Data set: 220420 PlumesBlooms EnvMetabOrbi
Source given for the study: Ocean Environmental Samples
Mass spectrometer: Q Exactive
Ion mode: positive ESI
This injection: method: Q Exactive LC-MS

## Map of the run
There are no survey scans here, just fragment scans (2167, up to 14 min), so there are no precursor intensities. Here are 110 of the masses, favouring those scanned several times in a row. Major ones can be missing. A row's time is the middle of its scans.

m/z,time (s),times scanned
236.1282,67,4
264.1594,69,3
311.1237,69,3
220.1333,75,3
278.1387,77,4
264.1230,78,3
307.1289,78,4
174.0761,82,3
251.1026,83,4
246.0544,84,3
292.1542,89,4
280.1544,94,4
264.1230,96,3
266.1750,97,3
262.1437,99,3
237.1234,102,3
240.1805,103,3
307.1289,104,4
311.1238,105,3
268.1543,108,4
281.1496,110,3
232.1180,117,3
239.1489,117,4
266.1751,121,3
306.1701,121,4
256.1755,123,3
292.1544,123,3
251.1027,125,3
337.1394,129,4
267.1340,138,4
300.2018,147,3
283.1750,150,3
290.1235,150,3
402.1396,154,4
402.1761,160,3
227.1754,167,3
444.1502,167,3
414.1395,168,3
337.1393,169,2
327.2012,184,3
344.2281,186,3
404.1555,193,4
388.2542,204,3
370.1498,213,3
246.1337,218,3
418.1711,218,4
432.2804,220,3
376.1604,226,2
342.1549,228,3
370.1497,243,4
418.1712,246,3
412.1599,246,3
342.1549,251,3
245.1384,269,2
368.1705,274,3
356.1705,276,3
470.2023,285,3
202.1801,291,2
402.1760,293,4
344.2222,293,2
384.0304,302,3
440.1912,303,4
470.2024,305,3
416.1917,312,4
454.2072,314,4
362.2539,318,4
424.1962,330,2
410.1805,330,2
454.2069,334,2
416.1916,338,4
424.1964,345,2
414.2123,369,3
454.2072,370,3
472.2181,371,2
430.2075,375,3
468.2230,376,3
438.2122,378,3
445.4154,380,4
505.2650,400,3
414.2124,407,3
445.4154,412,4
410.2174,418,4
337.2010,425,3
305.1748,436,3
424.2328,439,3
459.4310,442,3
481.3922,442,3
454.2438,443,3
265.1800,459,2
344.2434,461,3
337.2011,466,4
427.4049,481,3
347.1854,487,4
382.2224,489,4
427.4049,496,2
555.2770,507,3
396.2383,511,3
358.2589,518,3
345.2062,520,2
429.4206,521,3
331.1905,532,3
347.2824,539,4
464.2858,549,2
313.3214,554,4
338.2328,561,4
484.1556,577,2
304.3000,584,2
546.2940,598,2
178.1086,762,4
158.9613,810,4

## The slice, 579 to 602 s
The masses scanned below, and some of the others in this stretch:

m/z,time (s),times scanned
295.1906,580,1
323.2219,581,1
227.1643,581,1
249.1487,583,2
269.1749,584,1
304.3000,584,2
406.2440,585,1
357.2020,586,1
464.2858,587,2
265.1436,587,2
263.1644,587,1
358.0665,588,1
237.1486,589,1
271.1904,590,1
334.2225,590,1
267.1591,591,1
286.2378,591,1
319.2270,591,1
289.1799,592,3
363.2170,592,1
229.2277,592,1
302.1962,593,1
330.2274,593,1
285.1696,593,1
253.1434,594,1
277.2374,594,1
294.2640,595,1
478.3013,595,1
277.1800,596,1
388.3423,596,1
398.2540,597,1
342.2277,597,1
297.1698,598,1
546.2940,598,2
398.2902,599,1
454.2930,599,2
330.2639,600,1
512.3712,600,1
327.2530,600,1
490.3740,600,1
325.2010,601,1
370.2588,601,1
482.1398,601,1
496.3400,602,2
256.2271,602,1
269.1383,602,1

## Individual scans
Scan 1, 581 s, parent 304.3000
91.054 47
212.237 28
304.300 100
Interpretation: Benzododecinium, CCCCCCCCCCCC[N+](C)(C)Cc1ccccc1 or a close isomer (C21H38N, [M]+). Class: Benzene and substituted derivatives.
Peaks:
- 304.300: C21H38N+ precursor
- 212.237: C14H30N+ (C7H8 lost)
- 91.054: C7H7+

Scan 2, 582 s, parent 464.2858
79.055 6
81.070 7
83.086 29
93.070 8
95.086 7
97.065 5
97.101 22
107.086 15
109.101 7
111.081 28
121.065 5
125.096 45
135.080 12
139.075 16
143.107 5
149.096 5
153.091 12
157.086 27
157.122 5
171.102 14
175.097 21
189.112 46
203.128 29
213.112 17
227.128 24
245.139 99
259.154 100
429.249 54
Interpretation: Ion C22H42NO9+, likely [M+NH4]+ of C22H38O9; structure open.
Structure candidates for C22H38O9 [M+NH4]+, most likely first:
- COC(=O)CCCCCCCC(=O)OCC(O)COC(=O)CCCCCCCC(=O)O (in silico) (5%)
- COC(=O)CCCCCCCC(=O)OC(CO)COC(=O)CCCCCCCC(=O)O (in silico) (4%)
- COC(=O)CCCCCCCC(=O)OCC(CO)OC(=O)CCCCCCCC(=O)O (in silico) (4%)
- none of these (87%)
Peaks:
- 429.249: C22H37O8+ (H2O + NH3 lost)
- 259.154: C13H23O5+
- 245.139: C12H21O5+
- 227.128: C12H19O4+
- 213.112: C11H17O4+
- 203.128: C10H19O4+
- 189.112: C9H17O4+
- 175.097: C8H15O4+
- 171.102: C9H15O3+
- 157.122: C9H17O2+
- 157.086: C8H13O3+
- 153.091: C9H13O2+
- 149.096: C10H13O+
- 143.107: C8H15O2+
- 139.075: C8H11O2+
- 135.080: C9H11O+
- 125.096: C8H13O+
- 121.065: C8H9O+
- 111.081: C7H11O+
- 109.101: C8H13+
- 107.086: C8H11+
- 97.101: C7H13+
- 97.065: C6H9O+
- 95.086: C7H11+
- 93.070: C7H9+
- 83.086: C6H11+
- 81.070: C6H9+
- 79.055: C6H7+

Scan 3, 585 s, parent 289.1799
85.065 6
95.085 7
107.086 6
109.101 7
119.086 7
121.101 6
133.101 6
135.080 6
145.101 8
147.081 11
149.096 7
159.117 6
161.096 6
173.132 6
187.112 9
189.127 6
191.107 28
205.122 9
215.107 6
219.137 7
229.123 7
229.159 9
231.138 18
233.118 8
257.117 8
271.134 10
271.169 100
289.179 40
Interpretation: Ion formula C18H25O3+; adduct and structure open.
Peaks:
- 289.179: C18H25O3+ precursor
- 271.169: C18H23O2+ (H2O lost)
- 233.118: C14H17O3+ (C4H8 lost)
- 231.138: C15H19O2+ (C3H6O lost)
- 229.159: C16H21O+ (C2H4O2 lost)
- 229.123: C15H17O2+ (C3H8O lost)
- 219.137: C14H19O2+ (C4H6O lost)
- 215.107: C14H15O2+ (C4H10O lost)
- 205.122: C13H17O2+ (C5H8O lost)
- 191.107: C12H15O2+ (C6H10O lost)
- 189.127: C13H17O+
- 187.112: C13H15O+
- 173.132: C13H17+
- 161.096: C11H13O+
- 159.117: C12H15+
- 149.096: C10H13O+
- 147.081: C10H11O+
- 145.101: C11H13+
- 135.080: C9H11O+
- 133.101: C10H13+
- 121.101: C9H13+
- 119.086: C9H11+
- 109.101: C8H13+
- 107.086: C8H11+
- 95.085: C7H11+
- 85.065: C5H9O+

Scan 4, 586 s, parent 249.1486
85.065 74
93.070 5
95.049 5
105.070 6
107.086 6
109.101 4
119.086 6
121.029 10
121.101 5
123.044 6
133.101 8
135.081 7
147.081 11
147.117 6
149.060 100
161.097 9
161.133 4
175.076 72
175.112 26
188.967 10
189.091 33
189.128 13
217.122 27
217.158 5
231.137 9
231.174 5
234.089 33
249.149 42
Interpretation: Ion formula C15H21O3+; adduct and structure open.
Peaks:
- 249.149: C15H21O3+ precursor
- 231.137: C15H19O2+ (H2O lost)
- 217.122: C14H17O2+ (CH4O lost)
- 189.128: C13H17O+ (C2H4O2 lost)
- 189.091: C12H13O2+ (C3H8O lost)
- 175.112: C12H15O+ (C3H6O2 lost)
- 175.076: C11H11O2+ (C4H10O lost)
- 161.133: C12H17+ (C3H4O3 lost)
- 161.097: C11H13O+ (C4H8O2 lost)
- 149.060: C9H9O2+
- 147.117: C11H15+
- 147.081: C10H11O+
- 135.081: C9H11O+
- 133.101: C10H13+
- 123.044: C7H7O2+
- 121.101: C9H13+
- 121.029: C7H5O2+
- 119.086: C9H11+
- 109.101: C8H13+
- 107.086: C8H11+
- 105.070: C8H9+
- 95.049: C6H7O+
- 93.070: C7H9+
- 85.065: C5H9O+

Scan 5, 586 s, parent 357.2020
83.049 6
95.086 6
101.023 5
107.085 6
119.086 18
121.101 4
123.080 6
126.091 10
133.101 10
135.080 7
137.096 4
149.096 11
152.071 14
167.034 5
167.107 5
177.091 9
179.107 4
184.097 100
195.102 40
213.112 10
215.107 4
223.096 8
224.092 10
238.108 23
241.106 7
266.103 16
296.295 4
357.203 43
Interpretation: Tentative formulas, best first: C17H29N2O6+ 0.62. If C17H29N2O6+: assigned product ions: 241.106 C12H17O5+, 238.108 C12H16NO4+, 224.092 C11H14NO4+, 223.096 C12H15O4+, 213.112 C11H17O4+, 195.102 C11H15O3+, 184.097 C9H14NO3+, 179.107 C11H15O2+, 177.091 C11H13O2+, 167.107 C10H15O2+, 167.034 C8H7O4+, 152.071 C8H10NO2+, 149.096 C10H13O+, 137.096 C9H13O+, 135.080 C9H11O+, 133.101 C10H13+, 126.091 C7H12NO+, 123.080 C8H11O+, 121.101 C9H13+, 119.086 C9H11+, 107.085 C8H11+, 101.023 C4H5O3+, 95.086 C7H11+, 83.049 C5H7O+.

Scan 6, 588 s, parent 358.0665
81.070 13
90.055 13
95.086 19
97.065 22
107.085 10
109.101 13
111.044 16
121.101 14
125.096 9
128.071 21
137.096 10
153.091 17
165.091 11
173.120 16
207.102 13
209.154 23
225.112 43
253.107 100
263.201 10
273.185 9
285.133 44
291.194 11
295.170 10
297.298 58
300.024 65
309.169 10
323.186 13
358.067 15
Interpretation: Small ions: 153.091 C9H13O2+, 137.096 C9H13O+, 128.071 C6H10NO2+, 125.096 C8H13O+, 121.101 C9H13+, 111.044 C6H7O2+, 109.101 C8H13+, 107.085 C8H11+, 97.065 C6H9O+, 95.086 C7H11+, 90.055 C3H8NO2+, 81.070 C6H9+.

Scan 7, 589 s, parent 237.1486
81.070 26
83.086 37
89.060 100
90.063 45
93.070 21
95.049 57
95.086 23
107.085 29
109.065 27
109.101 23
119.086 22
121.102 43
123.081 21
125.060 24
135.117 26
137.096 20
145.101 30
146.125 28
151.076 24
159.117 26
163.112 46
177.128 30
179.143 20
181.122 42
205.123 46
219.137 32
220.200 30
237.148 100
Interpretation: Ion C14H21O3+, likely [M+H]+ of C14H20O3; structure open.
Peaks:
- 237.148: C14H21O3+ precursor
- 219.137: C14H19O2+ (H2O lost)
- 205.123: C13H17O2+ (CH4O lost)
- 181.122: C11H17O2+ (C3H4O lost)
- 179.143: C12H19O+ (C2H2O2 lost)
- 177.128: C12H17O+ (C2H4O2 lost)
- 163.112: C11H15O+ (C3H6O2 lost)
- 159.117: C12H15+ (C2H6O3 lost)
- 151.076: C9H11O2+ (C5H10O lost)
- 145.101: C11H13+ (C3H8O3 lost)
- 137.096: C9H13O+
- 135.117: C10H15+
- 125.060: C7H9O2+
- 123.081: C8H11O+
- 121.102: C9H13+
- 119.086: C9H11+
- 109.101: C8H13+
- 109.065: C7H9O+
- 107.085: C8H11+
- 95.086: C7H11+
- 95.049: C6H7O+
- 93.070: C7H9+
- 83.086: C6H11+
- 81.070: C6H9+

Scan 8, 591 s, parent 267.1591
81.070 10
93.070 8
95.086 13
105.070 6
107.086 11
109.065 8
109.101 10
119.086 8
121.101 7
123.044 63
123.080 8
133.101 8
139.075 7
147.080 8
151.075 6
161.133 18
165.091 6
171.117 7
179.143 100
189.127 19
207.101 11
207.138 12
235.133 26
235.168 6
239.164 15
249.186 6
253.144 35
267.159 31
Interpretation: Ion formula C15H23O4+; adduct and structure open.
Peaks:
- 267.159: C15H23O4+ precursor
- 253.144: C14H21O4+ (CH2 lost)
- 239.164: C14H23O3+ (CO lost)
- 235.133: C14H19O3+ (CH4O lost)
- 207.138: C13H19O2+ (C2H4O2 lost)
- 207.101: C12H15O3+ (C3H8O lost)
- 189.127: C13H17O+ (C2H6O3 lost)
- 179.143: C12H19O+ (C3H4O3 lost)
- 171.117: C13H15+
- 165.091: C10H13O2+
- 161.133: C12H17+
- 151.075: C9H11O2+
- 147.080: C10H11O+
- 139.075: C8H11O2+
- 133.101: C10H13+
- 123.080: C8H11O+
- 123.044: C7H7O2+
- 121.101: C9H13+
- 119.086: C9H11+
- 109.101: C8H13+
- 109.065: C7H9O+
- 107.086: C8H11+
- 105.070: C8H9+
- 95.086: C7H11+
- 93.070: C7H9+
- 81.070: C6H9+

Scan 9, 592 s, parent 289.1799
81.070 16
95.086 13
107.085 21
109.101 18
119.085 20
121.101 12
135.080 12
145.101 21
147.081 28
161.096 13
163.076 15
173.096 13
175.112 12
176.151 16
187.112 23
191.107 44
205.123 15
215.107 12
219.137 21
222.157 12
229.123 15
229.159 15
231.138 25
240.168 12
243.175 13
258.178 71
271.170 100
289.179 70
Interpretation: Ion formula C18H25O3+; adduct and structure open.
Structure candidates for C18H24O3 [M+H]+, most likely first:
- CC(C=CC1(O)C(C)=C(C2CC2)C(=O)CC1(C)C)=CC=O (8%)
- CC(=O)C=CC=C(C)C=CC1=C(C)C(=O)C(O)CC1(C)C (5%)
- CC(=O)CCC1(C)C(=O)CCC2(C)c3cocc3CCC12 (4%)
- none of these (83%)
Peaks:
- 289.179: C18H25O3+ precursor
- 271.170: C18H23O2+ (H2O lost)
- 243.175: C17H23O+ (CH2O2 lost)
- 231.138: C15H19O2+ (C3H6O lost)
- 229.159: C16H21O+ (C2H4O2 lost)
- 229.123: C15H17O2+ (C3H8O lost)
- 219.137: C14H19O2+ (C4H6O lost)
- 215.107: C14H15O2+ (C4H10O lost)
- 205.123: C13H17O2+ (C5H8O lost)
- 191.107: C12H15O2+ (C6H10O lost)
- 187.112: C13H15O+
- 175.112: C12H15O+
- 173.096: C12H13O+
- 163.076: C10H11O2+
- 161.096: C11H13O+
- 147.081: C10H11O+
- 145.101: C11H13+
- 135.080: C9H11O+
- 121.101: C9H13+
- 119.085: C9H11+
- 109.101: C8H13+
- 107.085: C8H11+
- 95.086: C7H11+
- 81.070: C6H9+

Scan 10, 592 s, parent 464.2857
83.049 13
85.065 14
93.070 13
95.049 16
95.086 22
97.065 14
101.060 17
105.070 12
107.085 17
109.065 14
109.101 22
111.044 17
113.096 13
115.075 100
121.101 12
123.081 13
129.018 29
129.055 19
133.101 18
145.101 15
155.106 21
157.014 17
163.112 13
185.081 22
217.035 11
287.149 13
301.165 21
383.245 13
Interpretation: Best ion formula, uncertain: C22H42NO9+.
Peaks:
- 301.165: C15H25O6+
- 287.149: C14H23O6+
- 217.035: C8H9O7+
- 185.081: C9H13O4+
- 163.112: C11H15O+
- 157.014: C6H5O5+
- 155.106: C9H15O2+
- 145.101: C11H13+
- 133.101: C10H13+
- 129.055: C6H9O3+
- 129.018: C5H5O4+
- 123.081: C8H11O+
- 121.101: C9H13+
- 115.075: C6H11O2+
- 113.096: C7H13O+
- 111.044: C6H7O2+
- 109.101: C8H13+
- 109.065: C7H9O+
- 107.085: C8H11+
- 105.070: C8H9+
- 101.060: C5H9O2+
- 97.065: C6H9O+
- 95.086: C7H11+
- 95.049: C6H7O+
- 93.070: C7H9+
- 85.065: C5H9O+
- 83.049: C5H7O+

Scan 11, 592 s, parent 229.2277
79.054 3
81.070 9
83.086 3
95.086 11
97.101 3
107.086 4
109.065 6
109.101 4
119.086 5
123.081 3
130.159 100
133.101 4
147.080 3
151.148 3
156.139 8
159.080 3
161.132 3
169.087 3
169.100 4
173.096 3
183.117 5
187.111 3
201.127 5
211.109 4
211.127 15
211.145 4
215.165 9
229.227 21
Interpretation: Ion C13H29N2O+, likely [M+H]+ of C13H28N2O; structure open. This scan alone may not settle the call.
Structure candidates for C13H28N2O [M+H]+, most likely first:
- 1,1,3-tributylurea, CCCCNC(=O)N(CCCC)CCCC (20%)
- none of these (80%)
Peaks:
- 229.227: C13H29N2O+ precursor
- 156.139: C9H18NO+ (C4H11N lost)
- 130.159: C8H20N+ (C5H9NO lost)
- 119.086: C9H11+
- 109.101: C8H13+
- 109.065: C7H9O+
- 95.086: C7H11+
- 81.070: C6H9+

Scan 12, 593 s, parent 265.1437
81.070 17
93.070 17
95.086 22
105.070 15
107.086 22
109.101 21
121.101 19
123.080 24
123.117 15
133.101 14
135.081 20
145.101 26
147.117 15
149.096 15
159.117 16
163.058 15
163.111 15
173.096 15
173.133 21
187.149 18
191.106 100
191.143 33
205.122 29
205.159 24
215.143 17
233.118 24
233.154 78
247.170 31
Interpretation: Ion C15H21O4+, likely [M+H]+ of C15H20O4; structure open.
Peaks:
- 205.122: C13H17O2+ (C2H4O2 lost)
- 191.143: C13H19O+ (C2H2O3 lost)
- 191.106: C12H15O2+ (C3H6O2 lost)
- 187.149: C14H19+ (CH2O4 lost)
- 173.133: C13H17+ (C2H4O4 lost)
- 173.096: C12H13O+ (C3H8O3 lost)
- 163.111: C11H15O+
- 159.117: C12H15+
- 149.096: C10H13O+
- 147.117: C11H15+
- 145.101: C11H13+
- 135.081: C9H11O+
- 133.101: C10H13+
- 123.117: C9H15+
- 123.080: C8H11O+
- 121.101: C9H13+
- 109.101: C8H13+
- 107.086: C8H11+
- 105.070: C8H9+
- 95.086: C7H11+
- 93.070: C7H9+
- 81.070: C6H9+

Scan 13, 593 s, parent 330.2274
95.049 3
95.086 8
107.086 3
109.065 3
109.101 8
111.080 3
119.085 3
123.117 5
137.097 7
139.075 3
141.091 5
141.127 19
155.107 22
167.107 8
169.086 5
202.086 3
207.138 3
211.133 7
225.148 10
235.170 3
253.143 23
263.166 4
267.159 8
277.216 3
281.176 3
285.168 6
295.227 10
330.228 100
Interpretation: Ion C17H32NO5+, likely [M+NH4]+ of C17H28O5; structure open.
Peaks:
- 330.228: C17H32NO5+ precursor
- 267.159: C15H23O4+
- 253.143: C14H21O4+
- 235.170: C15H23O2+
- 225.148: C13H21O3+
- 211.133: C12H19O3+
- 169.086: C9H13O3+
- 167.107: C10H15O2+
- 155.107: C9H15O2+
- 141.127: C9H17O+
- 141.091: C8H13O2+
- 139.075: C8H11O2+
- 137.097: C9H13O+
- 123.117: C9H15+
- 119.085: C9H11+
- 111.080: C7H11O+
- 109.101: C8H13+
- 109.065: C7H9O+
- 107.086: C8H11+
- 95.086: C7H11+
- 95.049: C6H7O+

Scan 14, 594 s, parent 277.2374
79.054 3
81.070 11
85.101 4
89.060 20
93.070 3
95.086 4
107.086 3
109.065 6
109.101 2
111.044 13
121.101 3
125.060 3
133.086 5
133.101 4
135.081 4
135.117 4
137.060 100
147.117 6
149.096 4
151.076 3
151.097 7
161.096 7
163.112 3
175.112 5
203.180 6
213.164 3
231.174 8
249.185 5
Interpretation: Ion C15H33O4+, likely [M+H]+ of C15H32O4; structure open.

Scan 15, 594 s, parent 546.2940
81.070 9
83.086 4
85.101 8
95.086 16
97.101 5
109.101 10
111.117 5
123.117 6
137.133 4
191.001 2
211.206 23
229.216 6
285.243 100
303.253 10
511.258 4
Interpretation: A weak lead: SQMG 14:0, C23H44O11S, [M+NH4]+.
Peaks:
- 303.253: C17H35O4+
- 285.243: C17H33O3+
- 229.216: C14H29O2+
- 211.206: C14H27O+
- 123.117: C9H15+
- 111.117: C8H15+
- 109.101: C8H13+
- 97.101: C7H13+
- 95.086: C7H11+
- 85.101: C6H13+
- 83.086: C6H11+
- 81.070: C6H9+

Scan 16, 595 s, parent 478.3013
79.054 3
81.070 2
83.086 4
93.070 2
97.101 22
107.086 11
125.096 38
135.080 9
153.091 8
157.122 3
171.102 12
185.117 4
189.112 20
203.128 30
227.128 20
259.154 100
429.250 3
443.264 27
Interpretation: Best ion formula, uncertain: C23H44NO9+.
Peaks:
- 443.264: C23H39O8+ (H2O + NH3 lost)
- 259.154: C13H23O5+
- 227.128: C12H19O4+
- 203.128: C10H19O4+
- 189.112: C9H17O4+
- 185.117: C10H17O3+
- 171.102: C9H15O3+
- 153.091: C9H13O2+
- 135.080: C9H11O+
- 125.096: C8H13O+
- 107.086: C8H11+
- 97.101: C7H13+
- 83.086: C6H11+

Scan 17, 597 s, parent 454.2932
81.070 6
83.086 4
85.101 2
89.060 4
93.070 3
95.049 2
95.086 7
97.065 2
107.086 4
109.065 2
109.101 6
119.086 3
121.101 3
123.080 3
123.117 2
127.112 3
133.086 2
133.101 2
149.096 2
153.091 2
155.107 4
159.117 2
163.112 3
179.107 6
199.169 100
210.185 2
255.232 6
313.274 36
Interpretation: Level 3: LPE 16:0 | C21H44NO7P | [M+H]+. The spectrum gives chain length, not branching or attachment site.
Peaks:
- 313.274: C19H37O3+
- 255.232: C16H31O2+
- 199.169: C12H23O2+
- 179.107: C11H15O2+
- 109.101: C8H13+
- 95.086: C7H11+
- 89.060: C4H9O2+
- 81.070: C6H9+

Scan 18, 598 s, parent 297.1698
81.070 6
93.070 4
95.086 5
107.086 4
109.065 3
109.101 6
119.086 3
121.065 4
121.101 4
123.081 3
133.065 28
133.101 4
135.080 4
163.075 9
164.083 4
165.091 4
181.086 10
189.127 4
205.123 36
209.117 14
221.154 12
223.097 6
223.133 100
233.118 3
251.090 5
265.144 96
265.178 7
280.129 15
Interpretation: Ion C16H25O5+, likely [M+H]+ of C16H24O5; structure open.
Peaks:
- 265.144: C15H21O4+ (CH4O lost)
- 223.133: C13H19O3+ (C3H6O2 lost)
- 223.097: C12H15O4+ (C4H10O lost)
- 221.154: C14H21O2+ (C2H4O3 lost)
- 209.117: C12H17O3+ (C4H8O2 lost)
- 205.123: C13H17O2+ (C3H8O3 lost)
- 181.086: C10H13O3+
- 163.075: C10H11O2+
- 133.065: C9H9O+
- 109.101: C8H13+
- 95.086: C7H11+
- 81.070: C6H9+

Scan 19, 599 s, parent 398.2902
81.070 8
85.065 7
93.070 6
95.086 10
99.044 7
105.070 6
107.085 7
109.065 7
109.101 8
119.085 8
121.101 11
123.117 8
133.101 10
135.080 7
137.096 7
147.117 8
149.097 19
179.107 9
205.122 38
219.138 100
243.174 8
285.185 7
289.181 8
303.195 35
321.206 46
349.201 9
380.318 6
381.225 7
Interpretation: Ion C22H40NO5+, likely [M+NH4]+ of C22H36O5; structure open. This scan alone may not settle the call.
Peaks:
- 321.206: C19H29O4+
- 303.195: C19H27O3+
- 285.185: C19H25O2+
- 205.122: C13H17O2+
- 179.107: C11H15O2+
- 149.097: C10H13O+
- 147.117: C11H15+
- 137.096: C9H13O+
- 135.080: C9H11O+
- 133.101: C10H13+
- 123.117: C9H15+
- 121.101: C9H13+
- 119.085: C9H11+
- 109.101: C8H13+
- 109.065: C7H9O+
- 107.085: C8H11+
- 105.070: C8H9+
- 99.044: C5H7O2+
- 95.086: C7H11+
- 93.070: C7H9+
- 85.065: C5H9O+
- 81.070: C6H9+

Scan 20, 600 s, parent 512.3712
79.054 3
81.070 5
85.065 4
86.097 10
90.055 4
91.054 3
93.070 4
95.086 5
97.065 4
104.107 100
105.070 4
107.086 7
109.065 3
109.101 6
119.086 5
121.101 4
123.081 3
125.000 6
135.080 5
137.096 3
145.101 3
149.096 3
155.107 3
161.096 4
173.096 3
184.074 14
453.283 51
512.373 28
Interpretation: Ion C25H55NO7P+, likely [M+H]+ of C25H54NO7P; structure open. Class: Glycerophospholipids.
Structure candidates for C25H54NO7P [M+H]+, most likely first:
- 1-O-(2-methoxyhexadecyl)-glycerol-3-phosphocholine, CCCCCCCCCCCCCCC(COCC(O)COP(=O)([O-])OCC[N+](C)(C)C)OC (23%)
- none of these (77%)
Peaks:
- 512.373: C25H55NO7P+ precursor
- 184.074: C5H15NO4P+
- 135.080: C9H11O+
- 125.000: C2H6O4P+
- 121.101: C9H13+
- 119.086: C9H11+
- 109.101: C8H13+
- 107.086: C8H11+
- 105.070: C8H9+
- 104.107: C5H14NO+
- 95.086: C7H11+
- 93.070: C7H9+
- 86.097: C5H12N+
- 81.070: C6H9+

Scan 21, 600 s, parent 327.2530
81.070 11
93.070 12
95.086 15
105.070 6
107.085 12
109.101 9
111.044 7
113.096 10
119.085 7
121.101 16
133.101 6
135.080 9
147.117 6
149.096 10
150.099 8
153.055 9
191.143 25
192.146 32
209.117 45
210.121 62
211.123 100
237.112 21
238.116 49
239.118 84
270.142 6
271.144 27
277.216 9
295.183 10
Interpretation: Ion C19H35O4+, likely [M+H]+ of C19H34O4; structure open. Much of the strong signal is not assigned to this ion.

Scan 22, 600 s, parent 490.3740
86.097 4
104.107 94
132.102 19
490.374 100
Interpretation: Likely LDGCC 16:0, CCCCCCCCCCCCCCCC(=O)OCC(O)COC(OCC[N+](C)(C)C)C(=O)[O-] or a close isomer (C26H51NO7, [M+H]+).
Peaks:
- 490.374: C26H52NO7+ precursor
- 132.102: C6H14NO2+
- 104.107: C5H14NO+

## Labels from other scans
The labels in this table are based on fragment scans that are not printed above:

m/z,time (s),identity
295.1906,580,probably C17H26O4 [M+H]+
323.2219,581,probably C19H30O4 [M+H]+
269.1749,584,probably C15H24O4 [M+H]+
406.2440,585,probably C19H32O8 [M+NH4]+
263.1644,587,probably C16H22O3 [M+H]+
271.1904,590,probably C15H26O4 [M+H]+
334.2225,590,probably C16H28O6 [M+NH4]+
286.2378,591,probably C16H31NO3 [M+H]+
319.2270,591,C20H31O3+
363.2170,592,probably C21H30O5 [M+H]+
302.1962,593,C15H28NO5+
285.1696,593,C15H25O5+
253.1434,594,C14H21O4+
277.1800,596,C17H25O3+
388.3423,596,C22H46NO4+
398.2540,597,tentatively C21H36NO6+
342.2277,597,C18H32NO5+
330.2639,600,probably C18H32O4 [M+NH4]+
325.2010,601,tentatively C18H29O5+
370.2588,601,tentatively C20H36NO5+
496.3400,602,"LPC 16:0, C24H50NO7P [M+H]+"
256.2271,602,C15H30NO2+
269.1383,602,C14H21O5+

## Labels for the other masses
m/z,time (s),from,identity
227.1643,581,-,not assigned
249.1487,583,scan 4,C15H21O3+
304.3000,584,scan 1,"Benzododecinium or an isomer, C21H38N [M]+, usually a lab contaminant"
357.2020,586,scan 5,not assigned
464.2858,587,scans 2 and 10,probably C22H38O9 [M+NH4]+
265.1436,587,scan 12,probably C15H20O4 [M+H]+
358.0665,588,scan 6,not assigned
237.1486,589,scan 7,probably C14H20O3 [M+H]+
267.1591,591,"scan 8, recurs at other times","C15H23O4+ (perhaps background, or a peak's tail)"
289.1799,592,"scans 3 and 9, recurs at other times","C18H25O3+ (perhaps background, or a peak's tail)"
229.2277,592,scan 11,probably C13H28N2O [M+H]+
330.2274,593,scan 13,probably C17H28O5 [M+NH4]+
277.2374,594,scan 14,probably C15H32O4 [M+H]+
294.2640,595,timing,probably [M+NH4]+ of the molecule that gives 277.2374 (C15H32O4)
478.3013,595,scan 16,tentatively C23H44NO9+
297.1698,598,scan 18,probably C16H24O5 [M+H]+
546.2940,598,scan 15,"tentatively SQMG 14:0, C23H44O11S [M+NH4]+"
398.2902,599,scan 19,probably C22H36O5 [M+NH4]+
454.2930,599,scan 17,"LPE 16:0, C21H44NO7P [M+H]+"
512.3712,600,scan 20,probably C25H54NO7P [M+H]+
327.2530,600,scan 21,probably C19H34O4 [M+H]+ (the spectrum may be mixed)
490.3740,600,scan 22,"likely LDGCC 16:0 or an isomer, C26H51NO7 [M+H]+"
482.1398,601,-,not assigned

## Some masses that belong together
- At 594 s, 2 masses probably come from one molecule, C15H32O4: 277.2374 [M+H]+ and 294.2640 [M+NH4]+.